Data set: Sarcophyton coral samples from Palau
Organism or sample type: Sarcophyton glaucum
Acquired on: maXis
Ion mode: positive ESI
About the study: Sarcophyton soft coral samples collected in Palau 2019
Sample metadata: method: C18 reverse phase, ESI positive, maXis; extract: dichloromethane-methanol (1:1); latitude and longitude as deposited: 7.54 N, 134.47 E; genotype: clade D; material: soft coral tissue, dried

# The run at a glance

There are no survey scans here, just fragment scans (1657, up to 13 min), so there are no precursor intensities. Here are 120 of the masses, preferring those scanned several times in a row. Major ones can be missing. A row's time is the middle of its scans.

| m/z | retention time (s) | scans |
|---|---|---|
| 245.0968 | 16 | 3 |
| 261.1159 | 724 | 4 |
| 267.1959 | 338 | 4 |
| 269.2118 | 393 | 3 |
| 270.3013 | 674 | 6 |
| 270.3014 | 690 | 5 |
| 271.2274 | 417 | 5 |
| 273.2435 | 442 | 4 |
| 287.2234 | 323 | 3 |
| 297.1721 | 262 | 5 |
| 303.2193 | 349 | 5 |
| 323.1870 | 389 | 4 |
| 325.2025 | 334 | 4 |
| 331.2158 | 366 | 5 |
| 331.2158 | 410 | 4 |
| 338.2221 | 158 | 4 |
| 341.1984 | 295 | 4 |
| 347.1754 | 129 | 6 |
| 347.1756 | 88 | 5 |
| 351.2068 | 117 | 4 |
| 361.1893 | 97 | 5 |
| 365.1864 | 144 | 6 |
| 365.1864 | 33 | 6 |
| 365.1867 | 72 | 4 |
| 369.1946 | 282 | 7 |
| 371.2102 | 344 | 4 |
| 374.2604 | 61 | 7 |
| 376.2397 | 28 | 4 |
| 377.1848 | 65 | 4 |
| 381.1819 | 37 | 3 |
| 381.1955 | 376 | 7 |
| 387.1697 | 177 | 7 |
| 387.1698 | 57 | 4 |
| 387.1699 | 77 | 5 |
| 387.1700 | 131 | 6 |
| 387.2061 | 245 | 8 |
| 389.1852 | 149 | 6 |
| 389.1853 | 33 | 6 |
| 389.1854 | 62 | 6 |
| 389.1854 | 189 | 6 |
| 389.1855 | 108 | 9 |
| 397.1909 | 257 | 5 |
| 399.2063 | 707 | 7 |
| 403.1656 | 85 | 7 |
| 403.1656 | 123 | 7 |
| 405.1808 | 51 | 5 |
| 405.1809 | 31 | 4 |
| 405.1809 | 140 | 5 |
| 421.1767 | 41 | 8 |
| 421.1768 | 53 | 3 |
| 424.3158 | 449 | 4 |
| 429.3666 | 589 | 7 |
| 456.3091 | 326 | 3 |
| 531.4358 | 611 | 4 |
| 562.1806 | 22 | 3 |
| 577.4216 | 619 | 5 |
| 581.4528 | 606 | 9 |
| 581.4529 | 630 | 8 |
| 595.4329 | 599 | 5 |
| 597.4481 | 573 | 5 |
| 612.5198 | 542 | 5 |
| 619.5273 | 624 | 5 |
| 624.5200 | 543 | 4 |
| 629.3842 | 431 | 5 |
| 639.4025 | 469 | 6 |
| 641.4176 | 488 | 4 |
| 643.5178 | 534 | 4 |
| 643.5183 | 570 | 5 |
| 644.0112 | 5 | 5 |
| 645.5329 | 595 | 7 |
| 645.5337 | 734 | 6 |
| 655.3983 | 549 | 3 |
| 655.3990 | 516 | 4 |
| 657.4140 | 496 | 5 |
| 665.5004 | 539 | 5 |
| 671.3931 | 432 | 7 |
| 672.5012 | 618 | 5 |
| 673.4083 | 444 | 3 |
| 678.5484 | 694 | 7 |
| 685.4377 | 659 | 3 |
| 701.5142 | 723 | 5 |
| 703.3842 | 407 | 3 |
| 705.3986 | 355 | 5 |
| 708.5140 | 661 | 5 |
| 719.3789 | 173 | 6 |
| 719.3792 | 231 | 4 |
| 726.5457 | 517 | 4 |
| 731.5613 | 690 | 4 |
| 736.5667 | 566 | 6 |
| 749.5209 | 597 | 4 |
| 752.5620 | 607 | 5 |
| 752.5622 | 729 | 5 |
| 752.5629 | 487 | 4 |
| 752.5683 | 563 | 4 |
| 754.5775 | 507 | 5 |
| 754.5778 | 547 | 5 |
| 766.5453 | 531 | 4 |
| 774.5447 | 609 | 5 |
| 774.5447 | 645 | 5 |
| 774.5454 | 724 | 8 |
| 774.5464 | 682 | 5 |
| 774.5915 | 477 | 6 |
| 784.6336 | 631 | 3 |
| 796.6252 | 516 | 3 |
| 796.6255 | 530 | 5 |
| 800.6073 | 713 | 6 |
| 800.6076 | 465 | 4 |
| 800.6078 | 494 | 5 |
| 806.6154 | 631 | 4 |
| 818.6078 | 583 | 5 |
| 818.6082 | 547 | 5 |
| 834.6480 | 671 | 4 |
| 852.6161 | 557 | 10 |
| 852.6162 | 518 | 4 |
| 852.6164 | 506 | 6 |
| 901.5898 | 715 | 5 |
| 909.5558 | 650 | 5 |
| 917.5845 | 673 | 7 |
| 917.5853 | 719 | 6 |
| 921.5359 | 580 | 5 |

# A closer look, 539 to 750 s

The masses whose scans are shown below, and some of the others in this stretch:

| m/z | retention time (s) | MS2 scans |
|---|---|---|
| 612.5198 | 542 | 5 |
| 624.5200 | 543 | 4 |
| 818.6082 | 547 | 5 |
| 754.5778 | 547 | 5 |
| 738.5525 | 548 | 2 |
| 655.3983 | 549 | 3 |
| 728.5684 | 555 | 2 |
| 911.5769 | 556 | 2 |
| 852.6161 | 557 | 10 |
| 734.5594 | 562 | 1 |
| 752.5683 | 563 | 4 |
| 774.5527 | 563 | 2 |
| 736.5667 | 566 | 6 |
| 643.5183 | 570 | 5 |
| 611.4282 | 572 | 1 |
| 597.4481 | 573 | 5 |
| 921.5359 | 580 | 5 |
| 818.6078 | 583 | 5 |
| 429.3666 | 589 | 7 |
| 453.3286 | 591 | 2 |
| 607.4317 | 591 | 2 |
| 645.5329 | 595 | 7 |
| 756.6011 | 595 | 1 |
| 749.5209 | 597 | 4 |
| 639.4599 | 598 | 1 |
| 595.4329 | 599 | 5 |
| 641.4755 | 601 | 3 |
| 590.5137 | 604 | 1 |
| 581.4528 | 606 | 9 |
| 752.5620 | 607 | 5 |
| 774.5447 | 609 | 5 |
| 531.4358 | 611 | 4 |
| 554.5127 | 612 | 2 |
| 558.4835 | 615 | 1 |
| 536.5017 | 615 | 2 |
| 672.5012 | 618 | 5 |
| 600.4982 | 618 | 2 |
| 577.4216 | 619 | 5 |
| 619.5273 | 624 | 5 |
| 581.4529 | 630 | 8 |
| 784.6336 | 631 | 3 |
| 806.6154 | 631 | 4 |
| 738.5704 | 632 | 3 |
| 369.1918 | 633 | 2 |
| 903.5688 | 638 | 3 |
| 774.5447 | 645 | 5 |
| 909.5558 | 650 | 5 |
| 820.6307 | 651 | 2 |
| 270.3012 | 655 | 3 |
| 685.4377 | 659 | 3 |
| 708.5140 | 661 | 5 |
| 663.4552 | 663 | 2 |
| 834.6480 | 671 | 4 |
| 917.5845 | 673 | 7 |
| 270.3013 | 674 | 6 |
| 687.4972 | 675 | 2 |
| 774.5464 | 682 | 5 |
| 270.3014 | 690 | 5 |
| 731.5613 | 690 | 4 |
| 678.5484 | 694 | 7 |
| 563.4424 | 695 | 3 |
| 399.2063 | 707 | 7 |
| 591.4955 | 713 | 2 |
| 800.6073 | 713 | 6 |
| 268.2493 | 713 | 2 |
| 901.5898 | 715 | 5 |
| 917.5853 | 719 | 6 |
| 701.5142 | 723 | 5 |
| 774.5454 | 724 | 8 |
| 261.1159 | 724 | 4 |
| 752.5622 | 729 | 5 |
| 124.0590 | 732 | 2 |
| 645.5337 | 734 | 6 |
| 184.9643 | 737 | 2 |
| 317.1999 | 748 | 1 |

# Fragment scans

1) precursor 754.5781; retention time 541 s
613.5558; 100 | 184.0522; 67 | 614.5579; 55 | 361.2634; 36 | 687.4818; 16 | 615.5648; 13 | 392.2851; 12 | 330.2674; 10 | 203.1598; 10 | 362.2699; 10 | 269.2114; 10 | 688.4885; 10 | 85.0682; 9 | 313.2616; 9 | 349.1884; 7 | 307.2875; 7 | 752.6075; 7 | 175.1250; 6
Best ion formula, uncertain: C43H81NO7P+.
Peaks:
  m/z 269.2114 C16H29O3+
  m/z 362.2699 C22H36NO3+
  m/z 613.5558 C41H73O3+

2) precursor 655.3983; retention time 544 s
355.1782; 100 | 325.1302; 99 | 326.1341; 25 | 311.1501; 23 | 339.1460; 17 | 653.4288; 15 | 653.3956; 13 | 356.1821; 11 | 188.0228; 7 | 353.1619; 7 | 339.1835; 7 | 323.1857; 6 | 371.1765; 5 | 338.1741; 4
Best ion formula, uncertain: C40H56NaO6+. This spectrum alone may not be enough to confirm it. Some main peaks are unassigned, so the spectrum may be mixed.

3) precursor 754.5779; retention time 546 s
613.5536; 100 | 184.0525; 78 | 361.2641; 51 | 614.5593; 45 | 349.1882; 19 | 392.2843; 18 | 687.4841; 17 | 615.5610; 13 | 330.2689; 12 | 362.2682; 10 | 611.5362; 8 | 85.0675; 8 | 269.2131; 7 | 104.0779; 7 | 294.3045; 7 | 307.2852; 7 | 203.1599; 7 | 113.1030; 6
Best ion formula, uncertain: C43H81NO7P+.
Peaks:
  m/z 613.5536 C41H73O3+

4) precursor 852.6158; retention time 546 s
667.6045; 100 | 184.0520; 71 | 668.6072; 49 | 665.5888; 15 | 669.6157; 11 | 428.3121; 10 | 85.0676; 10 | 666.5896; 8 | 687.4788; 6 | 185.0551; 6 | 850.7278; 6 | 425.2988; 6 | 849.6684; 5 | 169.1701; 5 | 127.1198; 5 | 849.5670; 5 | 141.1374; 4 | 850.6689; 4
Best ion formula, uncertain: C48H87NO9P+.
Peaks:
  m/z 428.3121 C20H47NO6P+
  m/z 665.5888 C45H77O3+
  m/z 667.6045 C45H79O3+
  m/z 669.6157 C45H81O3+

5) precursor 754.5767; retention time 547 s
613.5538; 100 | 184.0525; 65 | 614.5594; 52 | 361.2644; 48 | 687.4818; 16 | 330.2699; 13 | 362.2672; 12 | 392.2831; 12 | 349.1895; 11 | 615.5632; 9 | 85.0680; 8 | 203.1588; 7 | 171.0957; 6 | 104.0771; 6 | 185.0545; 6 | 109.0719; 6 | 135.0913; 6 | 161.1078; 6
Best ion formula, uncertain: C43H81NO7P+.
Peaks:
  m/z 613.5538 C41H73O3+

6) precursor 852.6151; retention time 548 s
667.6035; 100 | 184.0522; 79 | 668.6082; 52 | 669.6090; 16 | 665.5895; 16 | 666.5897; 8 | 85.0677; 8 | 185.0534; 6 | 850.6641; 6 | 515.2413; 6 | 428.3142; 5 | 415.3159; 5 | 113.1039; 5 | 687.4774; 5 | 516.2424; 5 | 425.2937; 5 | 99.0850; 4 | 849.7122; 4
Best ion formula, uncertain: C48H87NO9P+.
Peaks:
  m/z 428.3142 C20H47NO6P+
  m/z 515.2413 C25H40O9P+
  m/z 667.6035 C45H79O3+
  m/z 668.6082 C41H83NO3P+

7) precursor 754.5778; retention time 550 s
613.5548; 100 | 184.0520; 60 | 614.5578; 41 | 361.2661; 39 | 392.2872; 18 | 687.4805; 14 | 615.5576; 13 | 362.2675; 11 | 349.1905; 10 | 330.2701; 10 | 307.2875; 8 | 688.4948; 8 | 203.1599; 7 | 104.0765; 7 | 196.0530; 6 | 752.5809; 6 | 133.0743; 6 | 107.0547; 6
Best ion formula, uncertain: C43H81NO7P+.
Peaks:
  m/z 613.5548 C41H73O3+

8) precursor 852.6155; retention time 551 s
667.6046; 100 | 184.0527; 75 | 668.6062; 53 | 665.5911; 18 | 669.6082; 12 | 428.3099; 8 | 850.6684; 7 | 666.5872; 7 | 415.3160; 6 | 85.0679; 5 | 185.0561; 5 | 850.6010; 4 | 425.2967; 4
Best ion formula, uncertain: C48H87NO9P+.
Peaks:
  m/z 667.6046 C45H79O3+

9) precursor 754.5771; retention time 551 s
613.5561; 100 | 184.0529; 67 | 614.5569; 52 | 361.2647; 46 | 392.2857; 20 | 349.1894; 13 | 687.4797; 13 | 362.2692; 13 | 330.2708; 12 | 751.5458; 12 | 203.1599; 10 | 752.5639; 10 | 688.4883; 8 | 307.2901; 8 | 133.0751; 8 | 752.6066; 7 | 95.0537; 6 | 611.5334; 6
A weak lead: PE O-38:4, C43H80NO7P, [M+H]+.
Peaks:
  m/z 613.5561 C41H73O3+

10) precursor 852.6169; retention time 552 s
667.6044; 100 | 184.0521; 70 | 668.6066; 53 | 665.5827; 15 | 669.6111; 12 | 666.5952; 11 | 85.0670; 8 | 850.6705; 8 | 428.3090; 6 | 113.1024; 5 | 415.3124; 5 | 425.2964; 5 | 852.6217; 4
Best ion formula, uncertain: C48H87NO9P+.
Peaks:
  m/z 665.5827 C38H82O6P+
  m/z 666.5952 C41H81NO3P+
  m/z 667.6044 C45H79O3+

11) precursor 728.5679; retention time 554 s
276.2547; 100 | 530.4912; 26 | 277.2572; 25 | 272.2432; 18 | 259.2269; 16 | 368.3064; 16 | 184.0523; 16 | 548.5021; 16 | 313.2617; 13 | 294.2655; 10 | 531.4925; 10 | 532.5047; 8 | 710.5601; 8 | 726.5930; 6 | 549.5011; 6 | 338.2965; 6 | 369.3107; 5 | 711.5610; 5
Best ion formula, uncertain: C41H78NO9+. This scan alone may not settle the call.

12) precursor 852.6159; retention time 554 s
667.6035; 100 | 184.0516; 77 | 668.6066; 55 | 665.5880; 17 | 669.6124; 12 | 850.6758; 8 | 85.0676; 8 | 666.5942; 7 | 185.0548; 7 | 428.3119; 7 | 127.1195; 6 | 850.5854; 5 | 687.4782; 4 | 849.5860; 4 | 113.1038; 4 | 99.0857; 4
Best ion formula, uncertain: C48H87NO9P+.
Peaks:
  m/z 665.5880 C45H77O3+
  m/z 667.6035 C45H79O3+

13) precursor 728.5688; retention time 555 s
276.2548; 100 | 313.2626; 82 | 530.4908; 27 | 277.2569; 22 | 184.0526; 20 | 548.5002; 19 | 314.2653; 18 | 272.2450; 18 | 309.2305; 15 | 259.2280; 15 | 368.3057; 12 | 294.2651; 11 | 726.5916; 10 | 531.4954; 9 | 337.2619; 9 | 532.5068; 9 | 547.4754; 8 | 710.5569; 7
Best ion formula, uncertain: C41H78NO9+.

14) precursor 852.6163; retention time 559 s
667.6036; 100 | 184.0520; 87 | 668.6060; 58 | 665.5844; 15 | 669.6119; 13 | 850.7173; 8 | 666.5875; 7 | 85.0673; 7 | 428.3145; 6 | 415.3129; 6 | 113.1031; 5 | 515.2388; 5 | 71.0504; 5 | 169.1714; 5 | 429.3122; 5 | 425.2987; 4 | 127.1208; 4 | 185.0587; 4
Best ion formula, uncertain: C48H87NO9P+.
Peaks:
  m/z 429.3122 C24H46O4P+
  m/z 515.2388 C25H40O9P+
  m/z 667.6036 C45H79O3+

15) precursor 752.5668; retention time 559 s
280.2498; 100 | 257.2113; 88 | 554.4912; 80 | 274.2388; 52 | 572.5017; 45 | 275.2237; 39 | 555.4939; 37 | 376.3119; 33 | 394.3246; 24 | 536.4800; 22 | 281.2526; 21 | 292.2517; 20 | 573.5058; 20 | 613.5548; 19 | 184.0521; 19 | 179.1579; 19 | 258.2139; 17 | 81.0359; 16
Neutral losses: C6H12O6 to 572.5017. No confident formula. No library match.

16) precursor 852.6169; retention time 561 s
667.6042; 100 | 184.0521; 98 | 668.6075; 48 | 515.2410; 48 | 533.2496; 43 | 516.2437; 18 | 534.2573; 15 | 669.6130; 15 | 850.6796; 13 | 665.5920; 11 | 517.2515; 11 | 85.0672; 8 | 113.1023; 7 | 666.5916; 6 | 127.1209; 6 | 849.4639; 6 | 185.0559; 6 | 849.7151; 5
A weak lead: PS O-42:5, C48H86NO9P, [M+H]+. This scan alone may not settle the call.
Peaks:
  m/z 515.2410 C25H40O9P+
  m/z 667.6042 C45H79O3+

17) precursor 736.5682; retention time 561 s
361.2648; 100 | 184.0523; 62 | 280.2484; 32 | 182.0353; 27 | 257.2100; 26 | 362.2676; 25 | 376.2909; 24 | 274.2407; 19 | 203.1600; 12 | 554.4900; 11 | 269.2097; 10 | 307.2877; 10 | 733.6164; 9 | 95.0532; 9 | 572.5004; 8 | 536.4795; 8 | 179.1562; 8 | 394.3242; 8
No confident formula. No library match.

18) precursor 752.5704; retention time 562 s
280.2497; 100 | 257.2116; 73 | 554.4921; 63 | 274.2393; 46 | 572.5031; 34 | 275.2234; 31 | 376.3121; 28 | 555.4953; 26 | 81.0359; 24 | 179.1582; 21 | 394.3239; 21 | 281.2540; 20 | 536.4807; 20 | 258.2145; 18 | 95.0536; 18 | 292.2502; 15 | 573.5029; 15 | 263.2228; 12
No confident formula. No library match.

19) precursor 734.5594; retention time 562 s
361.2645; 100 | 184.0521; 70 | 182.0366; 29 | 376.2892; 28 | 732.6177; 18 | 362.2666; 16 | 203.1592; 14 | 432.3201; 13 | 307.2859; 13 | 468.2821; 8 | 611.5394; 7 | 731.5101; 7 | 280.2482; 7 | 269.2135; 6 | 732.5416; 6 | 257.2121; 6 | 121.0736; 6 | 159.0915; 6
No confident formula. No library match.

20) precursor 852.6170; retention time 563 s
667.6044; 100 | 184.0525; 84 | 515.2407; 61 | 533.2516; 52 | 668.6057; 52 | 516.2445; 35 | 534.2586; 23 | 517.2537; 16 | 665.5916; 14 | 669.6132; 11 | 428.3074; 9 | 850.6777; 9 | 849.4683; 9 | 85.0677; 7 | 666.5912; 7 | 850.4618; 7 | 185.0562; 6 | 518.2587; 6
A weak lead: PS O-42:5, C48H86NO9P, [M+H]+. This scan alone may not settle the call.
Peaks:
  m/z 515.2407 C25H40O9P+
  m/z 667.6044 C45H79O3+

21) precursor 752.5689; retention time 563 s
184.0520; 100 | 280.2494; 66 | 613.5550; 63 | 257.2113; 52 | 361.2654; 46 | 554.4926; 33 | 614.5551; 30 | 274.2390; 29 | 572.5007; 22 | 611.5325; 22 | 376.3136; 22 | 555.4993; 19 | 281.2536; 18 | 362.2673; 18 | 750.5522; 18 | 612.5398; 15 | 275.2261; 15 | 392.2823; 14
A weak lead: HexCer 37:4;O3, C43H77NO9, [M+H]+.

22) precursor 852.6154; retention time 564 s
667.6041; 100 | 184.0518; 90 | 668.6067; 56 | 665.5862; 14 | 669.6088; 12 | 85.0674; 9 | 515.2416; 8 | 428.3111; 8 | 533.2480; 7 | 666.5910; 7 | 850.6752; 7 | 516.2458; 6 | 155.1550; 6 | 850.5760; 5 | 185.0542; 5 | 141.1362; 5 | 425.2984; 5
Best ion formula, uncertain: C48H87NO9P+.
Peaks:
  m/z 515.2416 C25H40O9P+
  m/z 667.6041 C45H79O3+

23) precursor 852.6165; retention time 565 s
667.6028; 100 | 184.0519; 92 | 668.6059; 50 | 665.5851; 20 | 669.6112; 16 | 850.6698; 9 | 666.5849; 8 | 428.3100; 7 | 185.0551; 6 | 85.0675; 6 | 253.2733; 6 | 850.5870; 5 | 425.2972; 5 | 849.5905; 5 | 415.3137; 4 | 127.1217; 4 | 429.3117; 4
Best ion formula, uncertain: C48H87NO9P+.
Peaks:
  m/z 429.3117 C24H46O4P+
  m/z 667.6028 C45H79O3+

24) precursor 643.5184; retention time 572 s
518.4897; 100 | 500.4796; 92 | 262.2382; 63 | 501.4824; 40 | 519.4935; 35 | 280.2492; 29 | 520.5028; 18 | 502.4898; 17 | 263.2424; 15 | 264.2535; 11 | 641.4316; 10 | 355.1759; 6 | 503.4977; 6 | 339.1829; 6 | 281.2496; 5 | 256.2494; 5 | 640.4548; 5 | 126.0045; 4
Best ion formula, uncertain: C36H72N2O5P+. This ion alone may not settle the call.

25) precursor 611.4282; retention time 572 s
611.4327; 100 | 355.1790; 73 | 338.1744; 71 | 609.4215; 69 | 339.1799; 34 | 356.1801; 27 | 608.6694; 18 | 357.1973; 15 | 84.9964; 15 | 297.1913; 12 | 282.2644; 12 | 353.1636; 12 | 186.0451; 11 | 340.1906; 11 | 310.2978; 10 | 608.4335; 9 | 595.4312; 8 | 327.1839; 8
No confident formula. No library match.

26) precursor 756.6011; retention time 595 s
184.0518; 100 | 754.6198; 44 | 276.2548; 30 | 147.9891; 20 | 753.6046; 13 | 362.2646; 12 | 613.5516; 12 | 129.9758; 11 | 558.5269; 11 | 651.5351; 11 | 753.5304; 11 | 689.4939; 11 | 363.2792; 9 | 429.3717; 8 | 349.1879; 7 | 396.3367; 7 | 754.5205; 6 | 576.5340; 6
Best ion formula, uncertain: C43H82NO9+. This scan alone may not settle the call.

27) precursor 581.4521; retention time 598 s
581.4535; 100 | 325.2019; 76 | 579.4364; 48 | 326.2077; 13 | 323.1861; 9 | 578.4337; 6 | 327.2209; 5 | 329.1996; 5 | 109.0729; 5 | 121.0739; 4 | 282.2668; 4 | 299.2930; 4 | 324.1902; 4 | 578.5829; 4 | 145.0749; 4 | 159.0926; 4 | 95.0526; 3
Formula candidates: C33H61N2O6+, score 0.23. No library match.

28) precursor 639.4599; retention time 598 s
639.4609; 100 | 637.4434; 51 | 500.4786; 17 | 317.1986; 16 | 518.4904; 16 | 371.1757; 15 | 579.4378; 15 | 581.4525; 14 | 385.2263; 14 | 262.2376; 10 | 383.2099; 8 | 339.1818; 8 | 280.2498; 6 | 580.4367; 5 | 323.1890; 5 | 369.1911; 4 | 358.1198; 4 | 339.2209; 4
Best ion formula, uncertain: C38H64NaO6+. This ion alone may not settle the call.

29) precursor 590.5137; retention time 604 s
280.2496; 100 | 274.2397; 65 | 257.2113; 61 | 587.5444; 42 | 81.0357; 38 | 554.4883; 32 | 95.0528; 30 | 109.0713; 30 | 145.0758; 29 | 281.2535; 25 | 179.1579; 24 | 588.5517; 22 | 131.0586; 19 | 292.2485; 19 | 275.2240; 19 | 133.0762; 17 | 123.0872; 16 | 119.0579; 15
No confident formula. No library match.

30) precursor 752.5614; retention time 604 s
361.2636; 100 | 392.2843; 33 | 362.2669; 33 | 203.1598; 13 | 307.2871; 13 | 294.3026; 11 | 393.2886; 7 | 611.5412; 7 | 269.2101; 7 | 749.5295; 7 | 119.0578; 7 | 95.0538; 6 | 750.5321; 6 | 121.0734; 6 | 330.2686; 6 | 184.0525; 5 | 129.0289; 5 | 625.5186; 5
Best ion formula, uncertain: C43H79NO7P+. This scan alone may not settle the call.

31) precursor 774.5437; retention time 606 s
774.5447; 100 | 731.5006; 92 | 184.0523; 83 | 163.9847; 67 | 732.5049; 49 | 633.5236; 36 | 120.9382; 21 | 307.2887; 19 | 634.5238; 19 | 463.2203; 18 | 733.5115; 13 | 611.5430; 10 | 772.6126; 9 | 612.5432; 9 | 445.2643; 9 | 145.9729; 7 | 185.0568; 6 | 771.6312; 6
A weak lead: PE O-38:5, C43H78NO7P, [M+Na]+. This ion alone may not settle the call.
Peaks:
  m/z 463.2203 C23H37NaO6P+
  m/z 731.5006 C41H73NaO7P+ (loss of C2H5N)
  m/z 732.5049 C41H74NaO7P+•
  m/z 733.5115 C41H75NaO7P+ (loss of C2H3N)
  m/z 774.5447 C43H78NNaO7P+ (precursor)

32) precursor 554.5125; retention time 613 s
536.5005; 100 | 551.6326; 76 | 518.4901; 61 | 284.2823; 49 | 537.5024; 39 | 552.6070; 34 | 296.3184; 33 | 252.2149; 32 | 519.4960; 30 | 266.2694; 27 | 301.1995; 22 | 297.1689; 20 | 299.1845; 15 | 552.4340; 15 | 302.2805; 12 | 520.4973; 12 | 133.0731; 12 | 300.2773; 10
Neutral losses: H2O to 536.5005, 2 H2O to 518.4901. No confident formula. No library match.

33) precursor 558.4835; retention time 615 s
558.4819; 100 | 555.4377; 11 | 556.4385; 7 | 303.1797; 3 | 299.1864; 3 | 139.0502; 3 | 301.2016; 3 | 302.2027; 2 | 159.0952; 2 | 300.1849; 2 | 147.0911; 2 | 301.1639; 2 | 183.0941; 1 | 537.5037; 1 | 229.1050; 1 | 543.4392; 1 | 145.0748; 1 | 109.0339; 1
By mass alone: 139.0502 C6H7N2O2+. No confident formula. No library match.

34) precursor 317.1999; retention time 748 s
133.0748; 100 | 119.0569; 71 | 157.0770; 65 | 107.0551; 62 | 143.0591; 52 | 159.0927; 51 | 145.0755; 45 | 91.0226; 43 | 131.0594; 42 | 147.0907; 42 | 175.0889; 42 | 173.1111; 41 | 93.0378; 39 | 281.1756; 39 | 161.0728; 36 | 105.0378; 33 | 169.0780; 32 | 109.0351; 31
No confident formula. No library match.

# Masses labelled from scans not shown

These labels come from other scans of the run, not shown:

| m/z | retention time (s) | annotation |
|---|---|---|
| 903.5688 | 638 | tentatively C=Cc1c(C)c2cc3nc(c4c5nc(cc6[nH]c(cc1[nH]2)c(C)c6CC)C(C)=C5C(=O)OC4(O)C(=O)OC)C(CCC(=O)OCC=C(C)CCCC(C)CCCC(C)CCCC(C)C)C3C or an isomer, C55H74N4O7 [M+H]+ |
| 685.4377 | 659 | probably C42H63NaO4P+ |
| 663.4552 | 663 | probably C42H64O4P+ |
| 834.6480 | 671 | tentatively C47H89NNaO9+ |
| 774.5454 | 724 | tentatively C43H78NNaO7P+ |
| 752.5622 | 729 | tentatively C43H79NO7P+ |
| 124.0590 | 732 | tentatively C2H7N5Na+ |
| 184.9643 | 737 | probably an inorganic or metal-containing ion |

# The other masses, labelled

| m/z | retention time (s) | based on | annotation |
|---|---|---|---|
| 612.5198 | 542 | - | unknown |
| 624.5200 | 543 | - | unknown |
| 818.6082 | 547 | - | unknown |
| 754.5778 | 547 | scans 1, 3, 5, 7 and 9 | tentatively PE O-38:4, C43H80NO7P [M+H]+ |
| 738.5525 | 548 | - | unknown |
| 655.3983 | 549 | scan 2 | tentatively C40H56NaO6+ (the spectrum may be mixed) |
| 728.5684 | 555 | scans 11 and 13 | tentatively C41H78NO9+ |
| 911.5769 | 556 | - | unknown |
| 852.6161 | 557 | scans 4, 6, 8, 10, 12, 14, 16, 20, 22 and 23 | tentatively PS O-42:5, C48H86NO9P [M+H]+ |
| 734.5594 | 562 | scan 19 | unknown |
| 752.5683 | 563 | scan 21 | tentatively HexCer 37:4;O3, C43H77NO9 [M+H]+ |
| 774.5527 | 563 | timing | probably [M+Na]+ of the molecule that gives 752.5683 (tentatively HexCer 37:4;O3) |
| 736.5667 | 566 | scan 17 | unknown |
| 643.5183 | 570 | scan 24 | tentatively C36H72N2O5P+ |
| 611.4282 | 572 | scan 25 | unknown |
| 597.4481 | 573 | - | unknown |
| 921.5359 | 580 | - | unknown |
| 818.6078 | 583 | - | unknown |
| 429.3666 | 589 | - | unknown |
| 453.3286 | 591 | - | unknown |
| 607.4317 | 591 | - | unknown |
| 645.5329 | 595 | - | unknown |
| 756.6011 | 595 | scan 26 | tentatively C43H82NO9+ |
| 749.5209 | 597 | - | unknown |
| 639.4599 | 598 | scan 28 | tentatively C38H64NaO6+ |
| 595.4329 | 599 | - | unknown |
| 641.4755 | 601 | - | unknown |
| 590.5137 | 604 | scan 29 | unknown |
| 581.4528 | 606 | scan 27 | unknown |
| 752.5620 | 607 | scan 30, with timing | probably [M+H]+ of the molecule that gives 774.5447 (tentatively PE O-38:5) |
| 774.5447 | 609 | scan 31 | tentatively PE O-38:5, C43H78NO7P [M+Na]+ |
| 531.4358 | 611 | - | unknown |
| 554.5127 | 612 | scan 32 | unknown |
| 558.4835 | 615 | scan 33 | unknown |
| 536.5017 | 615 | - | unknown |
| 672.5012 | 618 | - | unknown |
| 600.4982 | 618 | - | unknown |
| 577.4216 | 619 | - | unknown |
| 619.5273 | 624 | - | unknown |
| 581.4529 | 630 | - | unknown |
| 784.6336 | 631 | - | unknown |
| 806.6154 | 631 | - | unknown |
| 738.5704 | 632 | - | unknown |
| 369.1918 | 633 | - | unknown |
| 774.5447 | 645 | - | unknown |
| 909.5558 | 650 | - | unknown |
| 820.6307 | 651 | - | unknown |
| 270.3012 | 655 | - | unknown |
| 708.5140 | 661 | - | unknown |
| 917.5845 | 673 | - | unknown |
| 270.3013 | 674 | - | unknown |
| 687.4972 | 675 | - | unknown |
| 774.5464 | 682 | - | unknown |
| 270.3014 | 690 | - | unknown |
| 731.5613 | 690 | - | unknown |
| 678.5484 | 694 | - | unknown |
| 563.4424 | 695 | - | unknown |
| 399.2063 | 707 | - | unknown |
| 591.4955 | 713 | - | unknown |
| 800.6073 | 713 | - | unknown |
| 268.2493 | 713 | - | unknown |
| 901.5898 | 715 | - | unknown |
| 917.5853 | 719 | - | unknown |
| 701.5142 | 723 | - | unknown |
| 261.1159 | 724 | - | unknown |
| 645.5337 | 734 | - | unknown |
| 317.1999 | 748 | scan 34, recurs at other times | unknown (perhaps background, or a peak's tail) |

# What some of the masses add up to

- At 563 s, 2 masses probably come from one molecule, tentatively HexCer 37:4;O3 (C43H77NO9): 752.5683 [M+H]+ and 774.5527 [M+Na]+.
- At 609 s, 2 masses probably come from one molecule, tentatively PE O-38:5 (C43H78NO7P): 774.5447 [M+Na]+ and 752.5620 [M+H]+.